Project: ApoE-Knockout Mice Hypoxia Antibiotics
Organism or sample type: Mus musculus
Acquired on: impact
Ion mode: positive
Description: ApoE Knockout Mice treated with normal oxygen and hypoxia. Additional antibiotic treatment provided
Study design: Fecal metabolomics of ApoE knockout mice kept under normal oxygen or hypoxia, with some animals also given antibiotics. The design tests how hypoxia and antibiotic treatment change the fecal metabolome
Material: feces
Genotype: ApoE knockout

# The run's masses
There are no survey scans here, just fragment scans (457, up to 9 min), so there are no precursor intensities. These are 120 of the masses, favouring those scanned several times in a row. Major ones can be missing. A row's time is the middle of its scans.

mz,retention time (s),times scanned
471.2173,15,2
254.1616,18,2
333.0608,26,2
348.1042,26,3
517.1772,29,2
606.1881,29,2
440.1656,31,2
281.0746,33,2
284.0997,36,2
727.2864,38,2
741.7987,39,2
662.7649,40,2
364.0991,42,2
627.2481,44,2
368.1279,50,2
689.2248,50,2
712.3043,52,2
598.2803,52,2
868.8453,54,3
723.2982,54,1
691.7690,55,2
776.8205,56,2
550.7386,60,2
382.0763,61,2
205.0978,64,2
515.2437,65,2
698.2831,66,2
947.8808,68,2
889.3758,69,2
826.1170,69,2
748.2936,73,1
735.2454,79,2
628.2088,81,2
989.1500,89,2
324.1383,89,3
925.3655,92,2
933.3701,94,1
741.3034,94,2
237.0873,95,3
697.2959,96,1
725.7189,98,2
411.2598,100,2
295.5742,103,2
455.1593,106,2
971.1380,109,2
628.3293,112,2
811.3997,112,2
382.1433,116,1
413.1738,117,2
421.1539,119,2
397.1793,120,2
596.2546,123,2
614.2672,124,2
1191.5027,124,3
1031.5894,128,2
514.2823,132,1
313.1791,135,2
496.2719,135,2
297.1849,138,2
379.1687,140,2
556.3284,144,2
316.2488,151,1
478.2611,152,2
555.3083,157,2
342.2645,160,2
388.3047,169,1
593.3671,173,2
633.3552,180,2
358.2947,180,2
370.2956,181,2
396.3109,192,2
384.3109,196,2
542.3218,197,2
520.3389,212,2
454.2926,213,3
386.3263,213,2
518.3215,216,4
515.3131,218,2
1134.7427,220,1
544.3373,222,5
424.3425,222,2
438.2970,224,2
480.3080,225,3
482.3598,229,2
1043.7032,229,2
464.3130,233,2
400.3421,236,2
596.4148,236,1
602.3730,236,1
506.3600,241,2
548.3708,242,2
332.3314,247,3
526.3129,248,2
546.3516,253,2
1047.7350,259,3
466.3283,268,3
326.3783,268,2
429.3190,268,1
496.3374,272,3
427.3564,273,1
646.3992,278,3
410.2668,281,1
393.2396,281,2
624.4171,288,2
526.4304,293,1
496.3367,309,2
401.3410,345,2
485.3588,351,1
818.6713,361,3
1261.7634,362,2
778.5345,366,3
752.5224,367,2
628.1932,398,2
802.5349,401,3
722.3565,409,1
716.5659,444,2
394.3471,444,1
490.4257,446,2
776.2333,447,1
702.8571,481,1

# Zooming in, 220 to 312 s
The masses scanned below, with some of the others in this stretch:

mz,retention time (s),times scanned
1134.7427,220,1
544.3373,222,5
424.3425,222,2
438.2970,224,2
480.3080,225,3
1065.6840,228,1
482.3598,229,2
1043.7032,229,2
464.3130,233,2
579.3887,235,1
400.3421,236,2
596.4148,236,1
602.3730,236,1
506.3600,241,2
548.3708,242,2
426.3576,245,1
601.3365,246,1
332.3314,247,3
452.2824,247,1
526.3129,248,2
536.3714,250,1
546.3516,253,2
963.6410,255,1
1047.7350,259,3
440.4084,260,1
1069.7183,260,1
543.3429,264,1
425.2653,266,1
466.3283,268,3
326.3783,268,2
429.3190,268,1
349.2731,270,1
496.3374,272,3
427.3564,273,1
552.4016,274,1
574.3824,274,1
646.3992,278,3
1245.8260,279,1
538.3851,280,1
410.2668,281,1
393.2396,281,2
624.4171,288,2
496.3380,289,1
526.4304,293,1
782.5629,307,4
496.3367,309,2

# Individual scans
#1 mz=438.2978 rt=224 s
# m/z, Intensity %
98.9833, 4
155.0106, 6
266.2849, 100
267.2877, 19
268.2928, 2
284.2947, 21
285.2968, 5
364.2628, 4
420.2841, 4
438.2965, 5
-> LPE O-16:1, C21H44NO6P, [M+H]+ (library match). Double-bond position and branching are not determined.
Assigned peaks:
  98.9833 H4O4P+
  155.0106 C3H8O5P+
  266.2849 C18H36N+
  284.2947 C18H38NO+
  364.2628 C18H39NO4P+ loss of C3H6O2
  438.2965 C21H45NO6P+ (precursor)

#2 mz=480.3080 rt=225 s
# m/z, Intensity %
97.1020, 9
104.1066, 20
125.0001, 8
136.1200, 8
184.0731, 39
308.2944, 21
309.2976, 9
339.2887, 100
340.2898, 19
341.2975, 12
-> The ion is C23H47NO7P+. Confidence 1.00.
Assigned peaks:
  97.1020 C7H13+
  104.1066 C5H14NO+
  125.0001 C2H6O4P+
  184.0731 C5H15NO4P+
  308.2944 C20H38NO+
  339.2887 C21H39O3+

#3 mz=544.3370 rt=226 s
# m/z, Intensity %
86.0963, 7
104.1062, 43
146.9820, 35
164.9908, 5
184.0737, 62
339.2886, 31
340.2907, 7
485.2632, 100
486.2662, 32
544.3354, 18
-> The ion is C26H52NNaO7P+. Confidence 1.00.
Assigned peaks:
  86.0963 C5H12N+
  104.1062 C5H14NO+
  146.9820 C2H5NaO4P+
  485.2632 C23H43NaO7P+ loss of C3H9N
  544.3354 C26H52NNaO7P+ (precursor)

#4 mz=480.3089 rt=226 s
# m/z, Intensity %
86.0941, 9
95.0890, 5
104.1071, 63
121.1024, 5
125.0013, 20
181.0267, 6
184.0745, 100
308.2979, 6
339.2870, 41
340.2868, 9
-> The ion is C23H47NO7P+. Confidence 1.00.
Assigned peaks:
  104.1071 C5H14NO+
  181.0267 C5H10O5P+
  184.0745 C5H15NO4P+
  340.2868 C20H38NO3+

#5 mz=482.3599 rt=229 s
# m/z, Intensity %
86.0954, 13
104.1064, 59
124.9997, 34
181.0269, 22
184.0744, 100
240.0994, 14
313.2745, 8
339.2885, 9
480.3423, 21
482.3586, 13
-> Level 3: C24H52NO6P | [M+H]+ | LPC O-16:0 or isomer. The spectrum gives chain length, not branching or attachment site.
Assigned peaks:
  104.1064 C5H14NO+
  124.9997 C2H6O4P+
  184.0744 C5H15NO4P+
  482.3586 C24H53NO6P+ (precursor)

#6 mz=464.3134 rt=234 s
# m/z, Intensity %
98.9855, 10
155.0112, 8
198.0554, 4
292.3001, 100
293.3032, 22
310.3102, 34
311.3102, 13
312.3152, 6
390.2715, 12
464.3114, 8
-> Ion C23H47NO6P+, likely [M+H]+ of C23H46NO6P; structure open. Confidence 0.96.
Assigned peaks:
  155.0112 C3H8O5P+
  292.3001 C20H38N+
  310.3102 C20H40NO+
  464.3114 C23H47NO6P+ (precursor)
Candidates for C23H46NO6P [M+H]+, with the chance of each:
  CCCCCC=CCC=CCCCCCCCCNCCOP(=O)(O)OCC(O)CO (in silico) 14%
  something else 86%

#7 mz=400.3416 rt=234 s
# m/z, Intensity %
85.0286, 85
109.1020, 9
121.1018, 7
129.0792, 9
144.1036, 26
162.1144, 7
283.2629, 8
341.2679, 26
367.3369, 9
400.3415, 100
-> The ion is C23H46NO4+. Confidence 1.00.
Assigned peaks:
  85.0286 C4H5O2+
  109.1020 C8H13+
  121.1018 C9H13+
  283.2629 C18H35O2+
  341.2679 C20H37O4+ loss of C3H9N
  400.3415 C23H46NO4+ (precursor)

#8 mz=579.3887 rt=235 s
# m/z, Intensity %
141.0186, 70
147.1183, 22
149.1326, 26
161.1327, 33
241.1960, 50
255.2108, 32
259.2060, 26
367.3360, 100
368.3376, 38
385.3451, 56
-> The ion is C33H55O8+. Confidence 0.99.
Assigned peaks:
  141.0186 C6H5O4+
  149.1326 C11H17+
  161.1327 C12H17+
  241.1960 C18H25+
  255.2108 C19H27+
  259.2060 C18H27O+
  367.3360 C27H43+
  385.3451 C27H45O+

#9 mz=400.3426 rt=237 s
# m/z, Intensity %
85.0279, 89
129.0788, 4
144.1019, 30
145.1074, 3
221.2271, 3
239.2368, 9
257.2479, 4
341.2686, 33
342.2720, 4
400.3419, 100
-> The ion is C23H46NO4+. Confidence 1.00.
Assigned peaks:
  85.0279 C4H5O2+
  144.1019 C7H14NO2+
  239.2368 C16H31O+
  257.2479 C16H33O2+
  341.2686 C20H37O4+ loss of C3H9N
  400.3419 C23H46NO4+ (precursor)

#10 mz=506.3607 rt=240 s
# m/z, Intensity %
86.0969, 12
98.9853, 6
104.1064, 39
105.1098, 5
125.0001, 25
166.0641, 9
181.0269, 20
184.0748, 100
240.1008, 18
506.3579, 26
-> [M+H]+ of LPC O-18:2, C26H52NO6P. Confidence 0.92.
Assigned peaks:
  86.0969 C5H12N+
  104.1064 C5H14NO+
  125.0001 C2H6O4P+
  181.0269 C5H10O5P+
  184.0748 C12H10NO+
  506.3579 C26H53NO6P+ (precursor)

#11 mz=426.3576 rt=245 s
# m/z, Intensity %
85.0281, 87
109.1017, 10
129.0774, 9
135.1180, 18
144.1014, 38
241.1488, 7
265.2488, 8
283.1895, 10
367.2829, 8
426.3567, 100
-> Fragments are those of a acylcarnitine. Mass fits CAR 18:1, C25H47NO4, as [M+H]+. The chain is known only by its carbons and double bonds.
Assigned peaks:
  85.0281 C4H5O2+
  109.1017 C8H13+
  144.1014 C7H14NO2+
  283.1895 C16H27O4+
  367.2829 C22H39O4+ loss of C3H9N
  426.3567 C25H48NO4+ (precursor)

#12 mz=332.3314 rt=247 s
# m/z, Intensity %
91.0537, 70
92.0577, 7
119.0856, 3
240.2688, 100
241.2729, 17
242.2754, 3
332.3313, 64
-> [M]+ of C23H42N: Benzyl-dimethyl-tetradecylammonium, CCCCCCCCCCCCCC[N+](C)(C)Cc1ccccc1, or an isomer much like it. Confidence 0.97.
Assigned peaks:
  91.0537 C7H7+
  240.2688 C16H34N+ loss of C7H8
  332.3313 C23H42N+ (precursor)

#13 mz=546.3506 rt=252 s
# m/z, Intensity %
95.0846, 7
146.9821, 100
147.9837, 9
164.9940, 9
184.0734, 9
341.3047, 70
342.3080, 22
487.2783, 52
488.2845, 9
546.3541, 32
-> Probably LPC 18:0, C26H54NO7P, as [M+Na]+. Confidence 0.74.
Assigned peaks:
  146.9821 C2H5NaO4P+
  341.3047 C21H41O3+
  487.2783 C23H45NaO7P+ loss of C3H9N
  546.3541 C26H54NNaO7P+ (precursor)

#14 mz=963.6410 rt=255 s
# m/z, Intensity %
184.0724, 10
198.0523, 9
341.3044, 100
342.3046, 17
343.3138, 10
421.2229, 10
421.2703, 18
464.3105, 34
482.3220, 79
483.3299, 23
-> The ion is C46H97N2O14P2+. Confidence 0.95.
Assigned peaks:
  184.0724 C5H15NO4P+
  198.0523 C5H13NO5P+
  341.3044 C21H41O3+
  482.3220 C23H49NO7P+

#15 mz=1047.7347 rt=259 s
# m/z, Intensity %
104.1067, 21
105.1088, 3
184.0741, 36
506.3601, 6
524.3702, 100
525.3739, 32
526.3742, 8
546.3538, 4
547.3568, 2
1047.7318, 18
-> The ion is C52H109N2O14P2+. Much of the strong signal is not assigned to this ion.

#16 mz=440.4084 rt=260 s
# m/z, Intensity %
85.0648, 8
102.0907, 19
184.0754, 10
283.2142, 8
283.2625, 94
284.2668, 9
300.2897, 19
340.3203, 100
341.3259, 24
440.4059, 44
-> Ion C27H54NO3+, likely [M+H]+ of C27H53NO3; structure open. Confidence 0.92.
Assigned peaks:
  85.0648 C5H9O+
  102.0907 C5H12NO+
  283.2625 C18H35O2+
  300.2897 C18H38NO2+
  340.3203 C21H42NO2+
  440.4059 C27H54NO3+ (precursor)
Candidates for C27H53NO3 [M+H]+, with the chance of each:
  CCCCCCCCCCCCCCCC(=O)OCCN1C(C)(C)CC(O)CC1(C)C (in silico) 21%
  something else 79%

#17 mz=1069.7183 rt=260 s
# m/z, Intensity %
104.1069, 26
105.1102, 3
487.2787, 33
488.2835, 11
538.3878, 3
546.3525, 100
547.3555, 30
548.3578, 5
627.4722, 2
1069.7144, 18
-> The ion is C52H108N2NaO14P2+. Much of the strong signal is not assigned to this ion.

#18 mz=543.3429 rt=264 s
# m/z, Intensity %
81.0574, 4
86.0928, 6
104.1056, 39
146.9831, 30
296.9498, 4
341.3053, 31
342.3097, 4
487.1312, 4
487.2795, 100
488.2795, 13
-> Tentative composition C27H53NaO7P+. Another ion of the same compound would help confirm this. Confidence 0.83.
Assigned peaks:
  341.3053 C21H41O3+
  487.2795 C23H45NaO7P+ loss of C4H8

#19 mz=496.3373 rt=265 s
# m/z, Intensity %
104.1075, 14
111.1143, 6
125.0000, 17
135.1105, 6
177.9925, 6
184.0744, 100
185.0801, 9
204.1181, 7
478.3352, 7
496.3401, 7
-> [M+H]+ of LPC 16:0, C24H50NO7P (rule-based lipid annotation). Branching and the place of the chain on the backbone are not determined.
Assigned peaks:
  104.1075 C5H14NO+
  125.0000 C2H6O4P+
  184.0744 C5H15NO4P+
  496.3401 C24H51NO7P+ (precursor)

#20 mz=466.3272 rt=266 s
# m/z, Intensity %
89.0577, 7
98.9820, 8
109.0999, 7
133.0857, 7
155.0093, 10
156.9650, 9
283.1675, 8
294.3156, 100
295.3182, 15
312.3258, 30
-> Probably LPE O-18:1, C23H48NO6P, as [M+H]+. Confidence 0.76.
Assigned peaks:
  283.1675 C12H28O5P+
  294.3156 C20H40N+
  312.3258 C20H42NO+

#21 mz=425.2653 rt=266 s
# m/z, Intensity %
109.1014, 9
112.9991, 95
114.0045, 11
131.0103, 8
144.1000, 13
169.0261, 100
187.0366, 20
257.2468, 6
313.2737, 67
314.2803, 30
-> [M+H]+ of C20H41O7P; a weak lead is CCCCCCCCCCCCCCCC(=O)OCC(O)COP(=O)(O)OC or something close to it. Confidence 0.59.
Assigned peaks:
  109.1014 C8H13+
  112.9991 CH6O4P+
  131.0103 CH8O5P+
  169.0261 C4H10O5P+
  187.0366 C4H12O6P+
  257.2468 C16H33O2+
  313.2737 C19H37O3+

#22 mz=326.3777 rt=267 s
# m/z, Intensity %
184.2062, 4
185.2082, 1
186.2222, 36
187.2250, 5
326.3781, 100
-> [M]+ of C22H48N: Didecyl-dimethylammonium, CCCCCCCCCC[N+](C)(C)CCCCCCCCCC, or an isomer much like it. Confidence 0.95. Likely class: Organonitrogen compounds.
Assigned peaks:
  184.2062 C12H26N+
  186.2222 C12H28N+
  326.3781 C22H48N+ (precursor)
Candidates for C22H48N [M]+, with the chance of each:
  Didecyl-dimethylammonium, CCCCCCCCCC[N+](C)(C)CCCCCCCCCC 48%
  something else 52%

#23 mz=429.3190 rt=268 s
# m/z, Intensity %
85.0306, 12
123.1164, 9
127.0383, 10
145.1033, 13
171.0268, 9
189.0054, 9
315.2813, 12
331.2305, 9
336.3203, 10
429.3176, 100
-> Tentative composition C22H46NaO6+. Another ion of the same compound would help confirm this.

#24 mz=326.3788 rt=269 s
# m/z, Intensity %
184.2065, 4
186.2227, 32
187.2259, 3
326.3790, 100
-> [M]+ of C22H48N: Didecyl-dimethylammonium, CCCCCCCCCC[N+](C)(C)CCCCCCCCCC, or an isomer much like it. Confidence 0.95.
Assigned peaks:
  184.2065 C12H26N+
  186.2227 C12H28N+
  326.3790 C22H48N+ (precursor)
Candidates for C22H48N [M]+, with the chance of each:
  Didecyl-dimethylammonium, CCCCCCCCCC[N+](C)(C)CCCCCCCCCC 48%
  something else 52%

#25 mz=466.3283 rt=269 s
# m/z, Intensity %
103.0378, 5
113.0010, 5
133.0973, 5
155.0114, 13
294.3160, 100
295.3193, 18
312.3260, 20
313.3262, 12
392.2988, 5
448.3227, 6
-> Ion C23H49NO6P+, likely [M+H]+ of C23H48NO6P; structure open. Confidence 0.94.
Assigned peaks:
  113.0010 CH6O4P+
  155.0114 C3H8O5P+
  294.3160 C20H40N+
  312.3260 C20H42NO+
Candidates for C23H48NO6P [M+H]+, with the chance of each:
  CCCCCCCCC=CCCCCCCCCNCCOP(=O)(O)OCC(O)CO (in silico) 9%
  something else 91%

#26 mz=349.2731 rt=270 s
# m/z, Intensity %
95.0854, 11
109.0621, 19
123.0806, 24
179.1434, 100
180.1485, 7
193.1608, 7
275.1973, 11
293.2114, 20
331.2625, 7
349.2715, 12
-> The ion is C22H37O3+. Confidence 0.99.
Assigned peaks:
  95.0854 C7H11+
  123.0806 C8H11O+
  179.1434 C12H19O+
  293.2114 C18H29O3+ loss of C4H8
  331.2625 C22H35O2+ loss of H2O
  349.2715 C22H37O3+ (precursor)
Candidates for C22H36O3 [M+H]+, with the chance of each:
  CCCC=Cc1oc(CCCCCCCCCCC(=O)O)c(C)c1C 20%
  12,15-Epoxy-13,14-dimethyleicosa-10,12,14-trienoic acid, CCCCCc1oc(C=CCCCCCCCCC(=O)O)c(C)c1C 17%
  something else 63%

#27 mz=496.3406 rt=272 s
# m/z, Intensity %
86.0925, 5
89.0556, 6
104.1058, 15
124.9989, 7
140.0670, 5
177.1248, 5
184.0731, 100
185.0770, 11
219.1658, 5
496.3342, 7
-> [M+H]+ of LPC 16:0, C24H50NO7P (rule-based lipid annotation).
Assigned peaks:
  124.9989 C2H6O4P+
  184.0731 C5H15NO4P+

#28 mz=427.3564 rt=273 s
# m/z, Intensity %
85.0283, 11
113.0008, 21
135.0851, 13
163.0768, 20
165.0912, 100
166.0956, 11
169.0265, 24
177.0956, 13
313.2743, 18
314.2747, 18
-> Tentative composition C29H47O2+.

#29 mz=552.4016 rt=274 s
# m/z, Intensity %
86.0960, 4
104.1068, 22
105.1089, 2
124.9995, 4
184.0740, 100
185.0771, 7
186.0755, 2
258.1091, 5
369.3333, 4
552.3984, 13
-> lysophosphatidylcholine; LPC 20:0; C28H58NO7P; [M+H]+.
Assigned peaks:
  86.0960 C5H12N+
  104.1068 C5H14NO+
  124.9995 C2H6O4P+
  184.0740 C5H15NO4P+
  258.1091 C8H21NO6P+
  552.3984 C28H59NO7P+ (precursor)

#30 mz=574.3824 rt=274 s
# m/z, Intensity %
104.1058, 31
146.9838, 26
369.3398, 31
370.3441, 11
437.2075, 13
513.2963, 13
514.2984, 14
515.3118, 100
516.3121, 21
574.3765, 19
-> Comes out with scan 29, and the two masses fit one molecule, C28H58NO7P, as [M+H]+ there and [M+Na]+ here. Tentatively the lipid LPC 20:0 (C28H58NO7P, [M+Na]+). Confidence 0.59.
Assigned peaks:
  146.9838 C4H4O4P+
  369.3398 C26H43N+•
  515.3118 C25H49NaO7P+ loss of C3H9N

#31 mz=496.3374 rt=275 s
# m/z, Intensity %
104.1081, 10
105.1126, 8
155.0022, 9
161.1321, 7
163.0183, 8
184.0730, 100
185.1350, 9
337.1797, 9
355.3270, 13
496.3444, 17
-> Level 3: LPC 16:0 | C24H50NO7P | [M+H]+. Branching and the place of the chain on the backbone are not determined.
Assigned peaks:
  104.1081 C5H14NO+
  161.1321 C12H17+
  184.0730 C5H15NO4P+
  337.1797 C15H30O6P+
  496.3444 C24H51NO7P+ (precursor)

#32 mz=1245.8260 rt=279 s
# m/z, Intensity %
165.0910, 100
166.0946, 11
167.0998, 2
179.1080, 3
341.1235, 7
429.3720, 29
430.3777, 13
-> Tentative composition C70H117O18+. Confidence 0.77.
Assigned peaks:
  165.0910 C10H13O2+
  341.1235 C16H21O8+
  429.3720 C29H49O2+

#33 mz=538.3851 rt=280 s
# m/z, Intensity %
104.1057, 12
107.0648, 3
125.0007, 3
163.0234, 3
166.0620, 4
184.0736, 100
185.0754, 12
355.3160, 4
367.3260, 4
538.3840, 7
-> Fragments are those of a lysophosphatidylcholine. Mass fits LPC 19:0, C27H56NO7P, as [M+H]+.
Assigned peaks:
  166.0620 C5H13NO3P+
  184.0736 C5H15NO4P+
  538.3840 C27H57NO7P+ (precursor)

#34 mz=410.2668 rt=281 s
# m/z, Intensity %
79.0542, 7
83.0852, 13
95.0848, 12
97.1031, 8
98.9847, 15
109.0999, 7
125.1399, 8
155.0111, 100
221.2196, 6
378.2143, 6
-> The ion is C19H41NO6P+. Confidence 0.98.
Assigned peaks:
  79.0542 C6H7+
  83.0852 C6H11+
  95.0848 C7H11+
  98.9847 H4O4P+
  155.0111 C3H8O5P+

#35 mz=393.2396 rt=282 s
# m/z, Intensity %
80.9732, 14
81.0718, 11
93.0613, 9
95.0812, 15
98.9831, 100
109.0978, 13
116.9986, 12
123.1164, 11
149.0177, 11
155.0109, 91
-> Tentative composition C19H38O6P+. A better scan would help confirm this.

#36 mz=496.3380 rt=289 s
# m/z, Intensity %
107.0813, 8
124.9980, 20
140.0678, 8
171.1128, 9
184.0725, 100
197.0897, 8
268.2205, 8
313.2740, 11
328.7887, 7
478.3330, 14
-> The ion is C24H51NO7P+. Confidence 0.98.
Assigned peaks:
  184.0725 C5H15NO4P+
  313.2740 C19H37O3+

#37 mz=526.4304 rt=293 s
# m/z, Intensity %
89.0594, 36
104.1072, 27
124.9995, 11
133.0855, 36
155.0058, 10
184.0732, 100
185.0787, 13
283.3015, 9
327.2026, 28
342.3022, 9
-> Small ions: 104.1072 C5H14NO+, 89.0594 C4H9O2+.

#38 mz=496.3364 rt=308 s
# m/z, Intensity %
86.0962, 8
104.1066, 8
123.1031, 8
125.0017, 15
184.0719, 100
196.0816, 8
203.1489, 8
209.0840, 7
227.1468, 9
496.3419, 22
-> [M+H]+ of LPC 16:0, C24H50NO7P (rule-based lipid annotation).
Assigned peaks:
  86.0962 C5H12N+
  104.1066 C5H14NO+
  496.3419 C24H51NO7P+ (precursor)

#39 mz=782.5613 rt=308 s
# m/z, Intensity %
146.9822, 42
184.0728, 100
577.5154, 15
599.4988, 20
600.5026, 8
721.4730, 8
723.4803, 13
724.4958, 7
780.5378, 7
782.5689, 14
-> Tentative composition C42H82NNaO8P+. Confidence 0.64.
Assigned peaks:
  146.9822 C2H5NaO4P+
  577.5154 C35H70NaO4+
  782.5689 C42H82NNaO8P+ (precursor)

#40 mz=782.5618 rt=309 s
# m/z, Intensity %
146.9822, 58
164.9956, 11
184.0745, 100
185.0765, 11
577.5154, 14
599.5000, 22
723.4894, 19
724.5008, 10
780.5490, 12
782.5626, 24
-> The ion is C42H82NNaO8P+. Confidence 1.00.
Assigned peaks:
  146.9822 C2H5NaO4P+
  577.5154 C35H70NaO4+
  599.5000 C37H68NaO4+
  782.5626 C42H82NNaO8P+ (precursor)

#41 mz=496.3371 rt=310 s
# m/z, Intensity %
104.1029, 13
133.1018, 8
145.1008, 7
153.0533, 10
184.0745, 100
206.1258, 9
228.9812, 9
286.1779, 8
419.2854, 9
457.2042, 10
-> Tentative composition C24H51NO7P+. Confidence 0.50.
Assigned peaks:
  133.1018 C10H13+
  145.1008 C11H13+
  184.0745 C5H15NO4P+
  286.1779 C11H29NO5P+

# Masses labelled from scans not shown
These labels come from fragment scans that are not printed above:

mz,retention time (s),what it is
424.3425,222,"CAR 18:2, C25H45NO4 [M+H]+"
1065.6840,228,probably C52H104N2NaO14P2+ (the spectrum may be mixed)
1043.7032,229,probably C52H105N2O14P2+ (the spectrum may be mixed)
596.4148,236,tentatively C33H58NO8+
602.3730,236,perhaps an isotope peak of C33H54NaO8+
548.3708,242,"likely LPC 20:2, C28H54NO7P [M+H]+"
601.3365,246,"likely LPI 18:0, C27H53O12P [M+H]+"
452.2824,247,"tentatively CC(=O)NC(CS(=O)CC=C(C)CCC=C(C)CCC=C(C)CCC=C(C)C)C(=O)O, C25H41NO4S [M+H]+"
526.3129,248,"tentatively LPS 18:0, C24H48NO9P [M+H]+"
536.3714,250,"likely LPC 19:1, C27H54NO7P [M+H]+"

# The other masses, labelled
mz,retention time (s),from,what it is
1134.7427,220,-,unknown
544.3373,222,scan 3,C26H52NNaO7P+
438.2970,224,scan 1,"putatively LPE O-16:1, C21H44NO6P [M+H]+"
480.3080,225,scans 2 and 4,C23H47NO7P+
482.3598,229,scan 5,"tentatively LPC O-16:0 or an isomer, C24H52NO6P [M+H]+"
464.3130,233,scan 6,probably C23H46NO6P [M+H]+
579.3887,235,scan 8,C33H55O8+
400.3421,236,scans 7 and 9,C23H46NO4+
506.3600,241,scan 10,"LPC O-18:2, C26H52NO6P [M+H]+"
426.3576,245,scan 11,"CAR 18:1, C25H47NO4 [M+H]+"
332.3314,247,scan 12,"Benzyl-dimethyl-tetradecylammonium or an isomer, C23H42N [M]+, usually a lab contaminant"
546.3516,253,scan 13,"likely LPC 18:0, C26H54NO7P [M+Na]+"
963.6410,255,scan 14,C46H97N2O14P2+
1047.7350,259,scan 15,probably C52H109N2O14P2+ (the spectrum may be mixed)
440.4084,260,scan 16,probably C27H53NO3 [M+H]+
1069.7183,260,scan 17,probably C52H108N2NaO14P2+ (the spectrum may be mixed)
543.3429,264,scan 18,tentatively C27H53NaO7P+
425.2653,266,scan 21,"tentatively CCCCCCCCCCCCCCCC(=O)OCC(O)COP(=O)(O)OC or an isomer, C20H41O7P [M+H]+"
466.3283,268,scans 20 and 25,"likely LPE O-18:1, C23H48NO6P [M+H]+"
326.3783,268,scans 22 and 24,"Didecyl-dimethylammonium or an isomer, C22H48N [M]+, usually a lab contaminant"
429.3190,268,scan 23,tentatively C22H46NaO6+
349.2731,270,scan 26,C22H37O3+
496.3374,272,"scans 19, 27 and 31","LPC 16:0, C24H50NO7P [M+H]+"
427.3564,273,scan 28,tentatively C29H47O2+
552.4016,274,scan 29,"LPC 20:0, C28H58NO7P [M+H]+"
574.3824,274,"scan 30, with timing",probably [M+Na]+ of the molecule that gives 552.4016 (LPC 20:0)
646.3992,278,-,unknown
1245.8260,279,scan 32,tentatively C70H117O18+
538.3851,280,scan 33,"LPC 19:0, C27H56NO7P [M+H]+"
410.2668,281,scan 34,C19H41NO6P+
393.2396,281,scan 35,tentatively C19H38O6P+
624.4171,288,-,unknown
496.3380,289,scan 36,C24H51NO7P+
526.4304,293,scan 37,unknown
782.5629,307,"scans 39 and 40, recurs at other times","tentatively C42H82NNaO8P+ (perhaps background, or a peak's tail)"
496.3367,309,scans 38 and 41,"LPC 16:0, C24H50NO7P [M+H]+"

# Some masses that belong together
- At 274 s, 2 masses probably come from one molecule, LPC 20:0 (C28H58NO7P): 552.4016 [M+H]+ and 574.3824 [M+Na]+.